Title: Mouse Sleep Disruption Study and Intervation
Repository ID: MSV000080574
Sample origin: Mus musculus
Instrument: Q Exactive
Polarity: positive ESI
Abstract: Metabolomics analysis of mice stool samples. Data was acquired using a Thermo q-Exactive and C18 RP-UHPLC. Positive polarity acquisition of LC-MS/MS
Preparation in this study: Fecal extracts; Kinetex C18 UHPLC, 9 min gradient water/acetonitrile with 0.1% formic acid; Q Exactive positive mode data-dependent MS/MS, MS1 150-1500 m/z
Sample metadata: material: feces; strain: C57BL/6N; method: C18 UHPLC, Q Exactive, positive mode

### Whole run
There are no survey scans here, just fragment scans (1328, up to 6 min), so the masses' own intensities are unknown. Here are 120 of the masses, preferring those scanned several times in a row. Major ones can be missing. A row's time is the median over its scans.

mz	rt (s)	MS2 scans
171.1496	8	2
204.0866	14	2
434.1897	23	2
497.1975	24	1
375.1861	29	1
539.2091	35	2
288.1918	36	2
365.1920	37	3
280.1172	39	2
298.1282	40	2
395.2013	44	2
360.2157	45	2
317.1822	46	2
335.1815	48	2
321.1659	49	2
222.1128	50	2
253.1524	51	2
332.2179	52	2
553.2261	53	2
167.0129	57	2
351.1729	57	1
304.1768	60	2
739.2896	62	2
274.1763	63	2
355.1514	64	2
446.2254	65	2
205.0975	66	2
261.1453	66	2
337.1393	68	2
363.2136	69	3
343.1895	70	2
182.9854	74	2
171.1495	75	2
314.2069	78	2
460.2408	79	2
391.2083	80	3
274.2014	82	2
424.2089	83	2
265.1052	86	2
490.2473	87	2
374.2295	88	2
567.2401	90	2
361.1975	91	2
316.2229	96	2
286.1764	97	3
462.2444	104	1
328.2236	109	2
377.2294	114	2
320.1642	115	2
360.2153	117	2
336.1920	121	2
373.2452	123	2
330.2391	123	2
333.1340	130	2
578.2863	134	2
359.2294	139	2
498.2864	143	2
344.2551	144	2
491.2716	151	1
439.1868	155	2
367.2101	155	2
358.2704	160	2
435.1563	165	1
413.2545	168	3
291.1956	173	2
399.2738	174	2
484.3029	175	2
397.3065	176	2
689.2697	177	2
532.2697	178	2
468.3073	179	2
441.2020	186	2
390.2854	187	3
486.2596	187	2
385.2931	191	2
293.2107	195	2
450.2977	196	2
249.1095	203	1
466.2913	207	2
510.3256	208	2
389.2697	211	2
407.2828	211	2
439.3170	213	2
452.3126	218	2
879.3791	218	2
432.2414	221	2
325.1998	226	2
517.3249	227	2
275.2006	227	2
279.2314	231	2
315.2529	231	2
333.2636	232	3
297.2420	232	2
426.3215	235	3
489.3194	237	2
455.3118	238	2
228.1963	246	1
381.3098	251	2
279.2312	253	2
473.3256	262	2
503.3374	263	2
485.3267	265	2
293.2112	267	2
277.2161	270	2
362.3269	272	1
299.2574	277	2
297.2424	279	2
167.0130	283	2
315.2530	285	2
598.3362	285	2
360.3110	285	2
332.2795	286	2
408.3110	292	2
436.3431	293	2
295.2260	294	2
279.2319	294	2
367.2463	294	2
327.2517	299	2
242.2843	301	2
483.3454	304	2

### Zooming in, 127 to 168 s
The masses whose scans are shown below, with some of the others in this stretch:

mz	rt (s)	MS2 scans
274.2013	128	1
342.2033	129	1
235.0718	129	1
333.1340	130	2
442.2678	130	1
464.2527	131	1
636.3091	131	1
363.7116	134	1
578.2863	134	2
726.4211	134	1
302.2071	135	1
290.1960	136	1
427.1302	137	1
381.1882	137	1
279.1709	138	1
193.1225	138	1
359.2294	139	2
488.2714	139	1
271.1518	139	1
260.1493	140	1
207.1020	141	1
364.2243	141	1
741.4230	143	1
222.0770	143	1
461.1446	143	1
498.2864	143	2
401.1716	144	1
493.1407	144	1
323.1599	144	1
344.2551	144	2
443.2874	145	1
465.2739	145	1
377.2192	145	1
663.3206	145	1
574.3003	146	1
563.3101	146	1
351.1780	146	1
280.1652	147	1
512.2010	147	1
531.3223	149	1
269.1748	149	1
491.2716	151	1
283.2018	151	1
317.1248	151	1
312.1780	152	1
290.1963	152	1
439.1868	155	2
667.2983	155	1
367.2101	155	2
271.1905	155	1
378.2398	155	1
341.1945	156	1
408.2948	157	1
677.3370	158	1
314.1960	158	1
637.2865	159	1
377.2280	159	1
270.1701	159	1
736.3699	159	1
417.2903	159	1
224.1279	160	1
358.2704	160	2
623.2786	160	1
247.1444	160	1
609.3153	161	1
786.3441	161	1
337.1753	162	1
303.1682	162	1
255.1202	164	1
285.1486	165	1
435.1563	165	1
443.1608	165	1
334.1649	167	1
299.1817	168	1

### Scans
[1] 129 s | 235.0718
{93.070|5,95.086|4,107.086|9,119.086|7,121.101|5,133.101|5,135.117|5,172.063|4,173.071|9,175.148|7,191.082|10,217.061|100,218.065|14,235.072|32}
Ion C11H11N2O4+, likely [M+H]+ of C11H10N2O4; structure open. Confidence 0.76.
Peaks: 93.070 = C7H9+; 107.086 = C8H11+; 119.086 = C9H11+; 173.071 = C10H9N2O+; 191.082 = C10H11N2O2+; 217.061 = C11H9N2O3+; 235.072 = C11H11N2O4+ (precursor)

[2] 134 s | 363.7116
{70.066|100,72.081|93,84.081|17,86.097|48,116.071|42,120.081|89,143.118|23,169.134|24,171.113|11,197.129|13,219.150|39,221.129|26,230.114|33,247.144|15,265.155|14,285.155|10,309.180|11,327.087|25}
Small ions: 120.081 C8H10N+, 116.071 C5H10NO2+, 86.097 C5H12N+, 84.081 C5H10N+, 72.081 C4H10N+, 70.066 C4H8N+.

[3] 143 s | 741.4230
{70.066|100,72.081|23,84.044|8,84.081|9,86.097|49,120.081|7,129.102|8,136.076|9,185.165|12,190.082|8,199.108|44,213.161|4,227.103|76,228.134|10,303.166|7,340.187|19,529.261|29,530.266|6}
Small ions: 120.081 C8H10N+, 86.097 C5H12N+, 84.081 C5H10N+, 84.044 C4H6NO+, 72.081 C4H10N+, 70.066 C4H8N+.

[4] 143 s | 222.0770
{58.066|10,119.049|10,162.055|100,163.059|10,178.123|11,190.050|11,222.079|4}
Ion formula probably C11H12NO4+. Confidence 0.81.
Peaks: 58.066 = C3H8N+; 119.049 = C8H7O+; 162.055 = C9H8NO2+; 190.050 = C10H8NO3+
Ranked candidates for C11H11NO4 [M+H]+: 0.11 Methyl 5-hydroxyoxindole-3-acetate, COC(=O)CC1C(=O)Nc2ccc(O)cc21; 0.89 something else

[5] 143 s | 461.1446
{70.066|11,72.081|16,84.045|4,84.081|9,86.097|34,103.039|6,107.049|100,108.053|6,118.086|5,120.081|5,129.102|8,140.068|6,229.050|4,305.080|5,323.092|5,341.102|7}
Small ions: 103.039 C4H7O3+, 86.097 C5H12N+, 84.081 C5H10N+, 72.081 C4H10N+, 70.066 C4H8N+.

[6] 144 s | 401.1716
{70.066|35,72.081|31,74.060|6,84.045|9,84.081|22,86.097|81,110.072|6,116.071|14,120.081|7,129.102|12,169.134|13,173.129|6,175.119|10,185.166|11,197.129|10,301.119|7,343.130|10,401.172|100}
Small ions: 120.081 C8H10N+, 116.071 C5H10NO2+, 86.097 C5H12N+, 84.081 C5H10N+, 84.045 C4H6NO+, 74.060 C3H8NO+, 72.081 C4H10N+, 70.066 C4H8N+.

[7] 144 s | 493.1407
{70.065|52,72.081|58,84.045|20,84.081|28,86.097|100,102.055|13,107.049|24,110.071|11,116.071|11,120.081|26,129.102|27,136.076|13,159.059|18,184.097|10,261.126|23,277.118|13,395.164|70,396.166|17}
Precursor loses H3PO4 to 395.164. Small ions: 120.081 C8H10N+, 116.071 C5H10NO2+, 102.055 C4H8NO2+, 86.097 C5H12N+, 84.081 C5H10N+, 84.045 C4H6NO+, 72.081 C4H10N+, 70.065 C4H8N+.

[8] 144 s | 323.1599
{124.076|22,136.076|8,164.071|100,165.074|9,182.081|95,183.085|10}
Ion formula probably C16H23N2O5+. Confidence 0.51.
Peaks: 124.076 = C7H10NO+; 136.076 = C8H10NO+; 164.071 = C9H10NO2+; 182.081 = C9H12NO3+

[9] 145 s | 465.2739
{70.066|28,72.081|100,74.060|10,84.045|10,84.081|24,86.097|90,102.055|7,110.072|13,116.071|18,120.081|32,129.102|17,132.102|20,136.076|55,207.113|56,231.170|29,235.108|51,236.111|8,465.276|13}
Ion C23H37N4O6+, likely [M+H]+ of C23H36N4O6; structure open. Confidence 0.97.
Peaks: 70.066 = C4H8N+; 72.081 = C4H10N+; 74.060 = C3H8NO+; 84.045 = C4H6NO+; 84.081 = C5H10N+; 86.097 = C5H12N+; 102.055 = C4H8NO2+; 110.072 = C5H8N3+; 116.071 = C5H10NO2+; 120.081 = C8H10N+; 129.102 = C6H13N2O+; 132.102 = C6H14NO2+; 136.076 = C8H10NO+; 207.113 = C11H15N2O2+; 231.170 = C11H23N2O3+; 235.108 = C12H15N2O3+; 465.276 = C23H37N4O6+ (precursor)

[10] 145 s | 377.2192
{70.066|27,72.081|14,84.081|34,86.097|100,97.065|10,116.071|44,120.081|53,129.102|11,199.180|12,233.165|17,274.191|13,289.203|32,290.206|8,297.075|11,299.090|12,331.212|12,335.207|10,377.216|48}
Precursor loses C2H2O to 335.207. Tentative formulas, best first: C19H29N4O4+ 0.58. Top candidate: [M+H]+ of C19H28N4O4. Assuming C19H29N4O4+: assigned product ions: 335.207 C17H27N4O3+, 331.212 C18H27N4O2+, 289.203 C16H25N4O+, 274.191 C16H24N3O+, 233.165 C14H21N2O+, 199.180 C11H23N2O+, 129.102 C6H13N2O+, 120.081 C8H10N+, 116.071 C5H10NO2+, 97.065 C6H9O+, 86.097 C5H12N+, 84.081 C5H10N+, 72.081 C4H10N+, 70.066 C4H8N+.

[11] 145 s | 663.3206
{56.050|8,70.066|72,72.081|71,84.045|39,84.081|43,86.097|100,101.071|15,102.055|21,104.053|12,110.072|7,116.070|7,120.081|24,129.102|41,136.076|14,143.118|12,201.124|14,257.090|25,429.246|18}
Small ions: 120.081 C8H10N+, 116.070 C5H10NO2+, 102.055 C4H8NO2+, 101.071 C4H9N2O+, 86.097 C5H12N+, 84.081 C5H10N+, 84.045 C4H6NO+, 72.081 C4H10N+, 70.066 C4H8N+, 56.050 C3H6N+.

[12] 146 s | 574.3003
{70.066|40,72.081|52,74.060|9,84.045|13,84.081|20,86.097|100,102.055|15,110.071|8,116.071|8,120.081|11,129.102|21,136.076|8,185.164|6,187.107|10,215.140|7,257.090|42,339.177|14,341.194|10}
Small ions: 120.081 C8H10N+, 116.071 C5H10NO2+, 110.071 C5H8N3+, 102.055 C4H8NO2+, 86.097 C5H12N+, 84.081 C5H10N+, 84.045 C4H6NO+, 74.060 C3H8NO+, 72.081 C4H10N+, 70.066 C4H8N+.

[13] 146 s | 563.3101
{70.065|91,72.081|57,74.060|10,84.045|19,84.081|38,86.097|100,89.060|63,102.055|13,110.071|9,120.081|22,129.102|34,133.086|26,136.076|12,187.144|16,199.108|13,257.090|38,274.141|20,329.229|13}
Small ions: 120.081 C8H10N+, 102.055 C4H8NO2+, 89.060 C4H9O2+, 86.097 C5H12N+, 84.081 C5H10N+, 84.045 C4H6NO+, 74.060 C3H8NO+, 72.081 C4H10N+, 70.065 C4H8N+.

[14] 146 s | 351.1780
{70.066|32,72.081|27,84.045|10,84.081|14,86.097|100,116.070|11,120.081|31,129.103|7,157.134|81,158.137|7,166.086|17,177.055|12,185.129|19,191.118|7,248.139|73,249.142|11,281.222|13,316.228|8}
Ion formula probably C14H27N2O8+. The call may need more than this one scan. Confidence 0.68.
Peaks: 70.066 = C4H8N+; 72.081 = C4H10N+; 84.045 = C4H6NO+; 84.081 = C5H10N+; 86.097 = C5H12N+; 116.070 = C5H10NO2+; 120.081 = C8H10N+; 129.103 = C6H13N2O+; 157.134 = C8H17N2O+; 166.086 = C9H12NO2+; 177.055 = C10H9O3+; 185.129 = C9H17N2O2+; 191.118 = C11H15N2O+

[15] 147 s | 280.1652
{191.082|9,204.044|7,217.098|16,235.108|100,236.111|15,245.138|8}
Ion formula probably C14H22N3O3+. Confidence 0.66.
Peaks: 191.082 = C10H11N2O2+; 217.098 = C12H13N2O2+; 235.108 = C12H15N2O3+

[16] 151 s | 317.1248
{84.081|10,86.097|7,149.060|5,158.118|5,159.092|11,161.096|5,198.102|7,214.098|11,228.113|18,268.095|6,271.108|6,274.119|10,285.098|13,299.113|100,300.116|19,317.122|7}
Ion C15H17N4O4+, likely [M+H]+ of C15H16N4O4; structure open. Confidence 0.92.
Peaks: 84.081 = C5H10N+; 86.097 = C5H12N+; 149.060 = C9H9O2+; 159.092 = C10H11N2+; 161.096 = C11H13O+; 198.102 = C12H12N3+; 214.098 = C12H12N3O+; 228.113 = C13H14N3O+; 274.119 = C14H16N3O3+; 285.098 = C14H13N4O3+; 299.113 = C15H15N4O3+; 317.122 = C15H17N4O4+ (precursor)

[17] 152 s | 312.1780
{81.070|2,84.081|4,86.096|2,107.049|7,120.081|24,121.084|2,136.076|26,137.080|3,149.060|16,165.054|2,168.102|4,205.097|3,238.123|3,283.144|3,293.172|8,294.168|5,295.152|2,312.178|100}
Ion C14H27NNaO5+, likely [M+Na]+ of C14H27NO5; structure open. Another ion of the same compound would help confirm this. Confidence 0.91.
Peaks: 81.070 = C6H9+; 84.081 = C5H10N+; 86.096 = C5H12N+; 107.049 = C7H7O+; 120.081 = C8H10N+; 136.076 = C8H10NO+; 149.060 = C9H9O2+; 165.054 = C9H9O3+; 168.102 = C9H14NO2+; 294.168 = C14H25NNaO4+; 295.152 = C14H24NaO5+; 312.178 = C14H27NNaO5+ (precursor)

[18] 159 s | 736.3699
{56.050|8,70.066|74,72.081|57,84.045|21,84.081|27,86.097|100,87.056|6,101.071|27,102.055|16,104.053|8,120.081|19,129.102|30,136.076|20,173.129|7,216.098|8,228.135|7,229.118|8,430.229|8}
Small ions: 120.081 C8H10N+, 102.055 C4H8NO2+, 101.071 C4H9N2O+, 87.056 C3H7N2O+, 86.097 C5H12N+, 84.081 C5H10N+, 84.045 C4H6NO+, 72.081 C4H10N+, 70.066 C4H8N+, 56.050 C3H6N+.

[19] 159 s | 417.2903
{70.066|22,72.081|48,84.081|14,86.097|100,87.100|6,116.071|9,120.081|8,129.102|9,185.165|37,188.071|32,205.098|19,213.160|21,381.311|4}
Small ions: 120.081 C8H10N+, 116.071 C5H10NO2+, 86.097 C5H12N+, 84.081 C5H10N+, 72.081 C4H10N+, 70.066 C4H8N+.

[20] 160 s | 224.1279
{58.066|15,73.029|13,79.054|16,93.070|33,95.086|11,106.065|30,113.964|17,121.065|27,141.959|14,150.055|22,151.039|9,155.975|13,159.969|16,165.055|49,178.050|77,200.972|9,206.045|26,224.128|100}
Ion formula probably C12H18NO3+. Confidence 0.53.
Peaks: 58.066 = C3H8N+; 73.029 = C3H5O2+; 79.054 = C6H7+; 93.070 = C7H9+; 95.086 = C7H11+; 106.065 = C7H8N+; 121.065 = C8H9O+; 150.055 = C8H8NO2+; 151.039 = C8H7O3+; 165.055 = C9H9O3+; 224.128 = C12H18NO3+ (precursor)

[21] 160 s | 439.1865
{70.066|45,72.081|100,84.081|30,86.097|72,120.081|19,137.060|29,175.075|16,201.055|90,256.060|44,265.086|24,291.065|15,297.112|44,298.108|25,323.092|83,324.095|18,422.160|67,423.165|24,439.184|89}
Ion C24H27N2O6+, likely [M+H]+ of C24H26N2O6; structure open. Confidence 0.81.
Peaks: 70.066 = C4H8N+; 72.081 = C4H10N+; 84.081 = C5H10N+; 86.097 = C5H12N+; 120.081 = C8H10N+; 137.060 = C8H9O2+; 175.075 = C11H11O2+; 201.055 = C12H9O3+; 256.060 = C14H10NO4+; 265.086 = C17H13O3+; 291.065 = C18H11O4+; 297.112 = C18H17O4+; 298.108 = C17H16NO4+; 323.092 = C19H15O5+; 422.160 = C24H24NO6+; 439.184 = C24H27N2O6+ (precursor)

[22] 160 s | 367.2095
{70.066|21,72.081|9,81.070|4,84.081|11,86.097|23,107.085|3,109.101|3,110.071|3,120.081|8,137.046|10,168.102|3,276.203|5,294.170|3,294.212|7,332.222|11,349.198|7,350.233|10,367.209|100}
Precursor loses H2O to 349.198. Small ions: 120.081 C8H10N+, 110.071 C5H8N3+, 109.101 C8H13+, 107.085 C8H11+, 86.097 C5H12N+, 84.081 C5H10N+, 81.070 C6H9+, 72.081 C4H10N+, 70.066 C4H8N+. Tentative formulas, best first: C16H27N6O4+ 0.16.

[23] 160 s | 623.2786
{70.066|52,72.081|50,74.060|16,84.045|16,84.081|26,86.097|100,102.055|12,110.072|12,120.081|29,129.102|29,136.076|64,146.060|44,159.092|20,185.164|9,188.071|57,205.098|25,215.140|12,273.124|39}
Ion formula probably C31H39N6O8+. This scan alone may not settle the call. Confidence 0.69.
Peaks: 70.066 = C4H8N+; 72.081 = C4H10N+; 74.060 = C3H8NO+; 84.045 = C4H6NO+; 84.081 = C5H10N+; 86.097 = C5H12N+; 102.055 = C4H8NO2+; 110.072 = C5H8N3+; 120.081 = C8H10N+; 129.102 = C6H13N2O+; 136.076 = C8H10NO+; 146.060 = C9H8NO+; 159.092 = C10H11N2+; 188.071 = C11H10NO2+; 205.098 = C11H13N2O2+; 215.140 = C10H19N2O3+; 273.124 = C15H17N2O3+

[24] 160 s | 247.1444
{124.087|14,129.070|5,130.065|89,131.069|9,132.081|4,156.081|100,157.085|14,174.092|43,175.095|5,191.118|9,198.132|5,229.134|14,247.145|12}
Ion formula C14H19N2O2+; adduct and structure open. Confidence 1.00.
Peaks: 129.070 = C10H9+; 130.065 = C9H8N+; 132.081 = C9H10N+; 156.081 = C11H10N+; 174.092 = C11H12NO+; 191.118 = C11H15N2O+; 229.134 = C14H17N2O+; 247.145 = C14H19N2O2+ (precursor)

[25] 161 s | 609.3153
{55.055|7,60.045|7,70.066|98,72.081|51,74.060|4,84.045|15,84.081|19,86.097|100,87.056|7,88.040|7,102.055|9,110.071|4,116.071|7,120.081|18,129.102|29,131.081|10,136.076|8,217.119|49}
Ion formula probably C29H45N4O10+. This scan alone may not settle the call. Confidence 0.51.
Peaks: 55.055 = C4H7+; 60.045 = C2H6NO+; 70.066 = C4H8N+; 72.081 = C4H10N+; 74.060 = C3H8NO+; 84.045 = C4H6NO+; 84.081 = C5H10N+; 86.097 = C5H12N+; 87.056 = C3H7N2O+; 88.040 = C3H6NO2+; 102.055 = C4H8NO2+; 110.071 = C5H8N3+; 116.071 = C5H10NO2+; 120.081 = C8H10N+; 129.102 = C6H13N2O+; 131.081 = C5H11N2O2+; 136.076 = C8H10NO+; 217.119 = C9H17N2O4+

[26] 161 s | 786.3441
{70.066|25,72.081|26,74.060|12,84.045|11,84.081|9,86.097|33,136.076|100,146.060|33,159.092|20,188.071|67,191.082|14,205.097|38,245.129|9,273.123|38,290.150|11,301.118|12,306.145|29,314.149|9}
Small ions: 159.092 C10H11N2+, 86.097 C5H12N+, 84.081 C5H10N+, 84.045 C4H6NO+, 74.060 C3H8NO+, 72.081 C4H10N+, 70.066 C4H8N+.

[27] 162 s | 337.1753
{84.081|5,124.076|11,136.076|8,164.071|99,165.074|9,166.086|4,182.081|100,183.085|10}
Ion C17H25N2O5+, likely [M+H]+ of C17H24N2O5; structure open. This scan alone may not settle the call. Confidence 0.78.
Peaks: 84.081 = C5H10N+; 124.076 = C7H10NO+; 136.076 = C8H10NO+; 164.071 = C9H10NO2+; 166.086 = C9H12NO2+; 182.081 = C9H12NO3+

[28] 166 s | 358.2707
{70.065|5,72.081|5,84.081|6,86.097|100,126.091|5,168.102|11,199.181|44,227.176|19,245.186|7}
Ion C18H36N3O4+, likely [M+H]+ of C18H35N3O4; structure open. Confidence 0.95.
Peaks: 70.065 = C4H8N+; 72.081 = C4H10N+; 84.081 = C5H10N+; 86.097 = C5H12N+; 126.091 = C7H12NO+; 168.102 = C9H14NO2+; 199.181 = C11H23N2O+; 227.176 = C12H23N2O2+; 245.186 = C12H25N2O3+
Ranked candidates for C18H35N3O4 [M+H]+: 0.15 Leu-leu-leu, CC(C)CC(N)C(=O)NC(CC(C)C)C(=O)NC(CC(C)C)C(=O)O; 0.04 Ile-Ile-Ile, CCC(C)C(N)C(=O)NC(C(=O)NC(C(=O)O)C(C)CC)C(C)CC; 0.81 something else

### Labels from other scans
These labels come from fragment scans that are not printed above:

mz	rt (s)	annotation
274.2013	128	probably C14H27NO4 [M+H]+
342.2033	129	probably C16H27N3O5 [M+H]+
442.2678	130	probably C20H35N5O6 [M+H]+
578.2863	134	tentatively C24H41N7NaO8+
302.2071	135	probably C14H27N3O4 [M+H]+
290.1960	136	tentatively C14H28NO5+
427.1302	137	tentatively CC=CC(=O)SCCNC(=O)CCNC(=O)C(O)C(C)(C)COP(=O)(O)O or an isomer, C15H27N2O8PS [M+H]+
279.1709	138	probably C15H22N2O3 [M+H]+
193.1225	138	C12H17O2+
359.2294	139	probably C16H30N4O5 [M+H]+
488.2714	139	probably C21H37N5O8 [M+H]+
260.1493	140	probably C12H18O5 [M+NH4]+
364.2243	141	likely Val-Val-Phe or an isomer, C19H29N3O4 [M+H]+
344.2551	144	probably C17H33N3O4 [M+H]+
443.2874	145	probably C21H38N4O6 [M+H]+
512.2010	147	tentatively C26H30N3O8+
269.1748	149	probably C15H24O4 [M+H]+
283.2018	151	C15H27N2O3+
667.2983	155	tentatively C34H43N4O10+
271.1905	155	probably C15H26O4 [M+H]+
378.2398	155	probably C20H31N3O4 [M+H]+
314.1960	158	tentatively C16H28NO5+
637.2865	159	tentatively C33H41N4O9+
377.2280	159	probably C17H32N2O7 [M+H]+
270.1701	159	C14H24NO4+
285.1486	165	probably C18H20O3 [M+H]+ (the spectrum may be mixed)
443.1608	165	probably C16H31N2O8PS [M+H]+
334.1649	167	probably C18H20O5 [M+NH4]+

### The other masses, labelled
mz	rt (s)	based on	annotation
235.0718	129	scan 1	probably C11H10N2O4 [M+H]+
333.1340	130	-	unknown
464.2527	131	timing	probably [M+Na]+ of the molecule that gives 442.2678 (C20H35N5O6)
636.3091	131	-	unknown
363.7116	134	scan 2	unknown
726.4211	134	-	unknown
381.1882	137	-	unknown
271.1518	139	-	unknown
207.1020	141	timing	probably [M+H-2H2O]+ of the molecule that gives 260.1493 (C12H18O5)
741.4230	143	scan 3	unknown
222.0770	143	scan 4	tentatively C11H12NO4+
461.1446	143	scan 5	unknown
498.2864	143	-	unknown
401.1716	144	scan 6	unknown
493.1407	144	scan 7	unknown
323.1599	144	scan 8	tentatively C16H23N2O5+
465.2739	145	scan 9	probably C23H36N4O6 [M+H]+
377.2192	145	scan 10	unknown
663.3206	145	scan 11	unknown
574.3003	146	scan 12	unknown
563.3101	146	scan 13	unknown
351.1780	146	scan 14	tentatively C14H27N2O8+
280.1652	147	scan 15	tentatively C14H22N3O3+
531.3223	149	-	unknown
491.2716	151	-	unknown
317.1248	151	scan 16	probably C15H16N4O4 [M+H]+
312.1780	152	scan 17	probably C14H27NO5 [M+Na]+
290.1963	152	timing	probably [M+H]+ of the molecule that gives 312.1780 (C14H27NO5)
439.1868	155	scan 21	probably C24H26N2O6 [M+H]+
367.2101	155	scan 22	unknown
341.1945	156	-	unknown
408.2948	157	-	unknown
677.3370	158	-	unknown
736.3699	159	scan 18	unknown
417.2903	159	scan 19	unknown
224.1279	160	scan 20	tentatively C12H18NO3+
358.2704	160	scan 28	probably C18H35N3O4 [M+H]+
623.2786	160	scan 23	tentatively C31H39N6O8+
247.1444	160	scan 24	C14H19N2O2+
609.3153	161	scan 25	tentatively C29H45N4O10+
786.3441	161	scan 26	unknown
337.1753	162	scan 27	probably C17H24N2O5 [M+H]+
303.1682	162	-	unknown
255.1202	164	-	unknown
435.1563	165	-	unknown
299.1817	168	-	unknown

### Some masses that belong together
- At 130 s, 2 masses probably come from one molecule, C20H35N5O6: 442.2678 [M+H]+ and 464.2527 [M+Na]+.
- At 140 s, 2 masses probably come from one molecule, C12H18O5: 260.1493 [M+NH4]+ and 207.1020 [M+H-2H2O]+.
- At 152 s, 2 masses probably come from one molecule, C14H27NO5: 312.1780 [M+Na]+ and 290.1963 [M+H]+.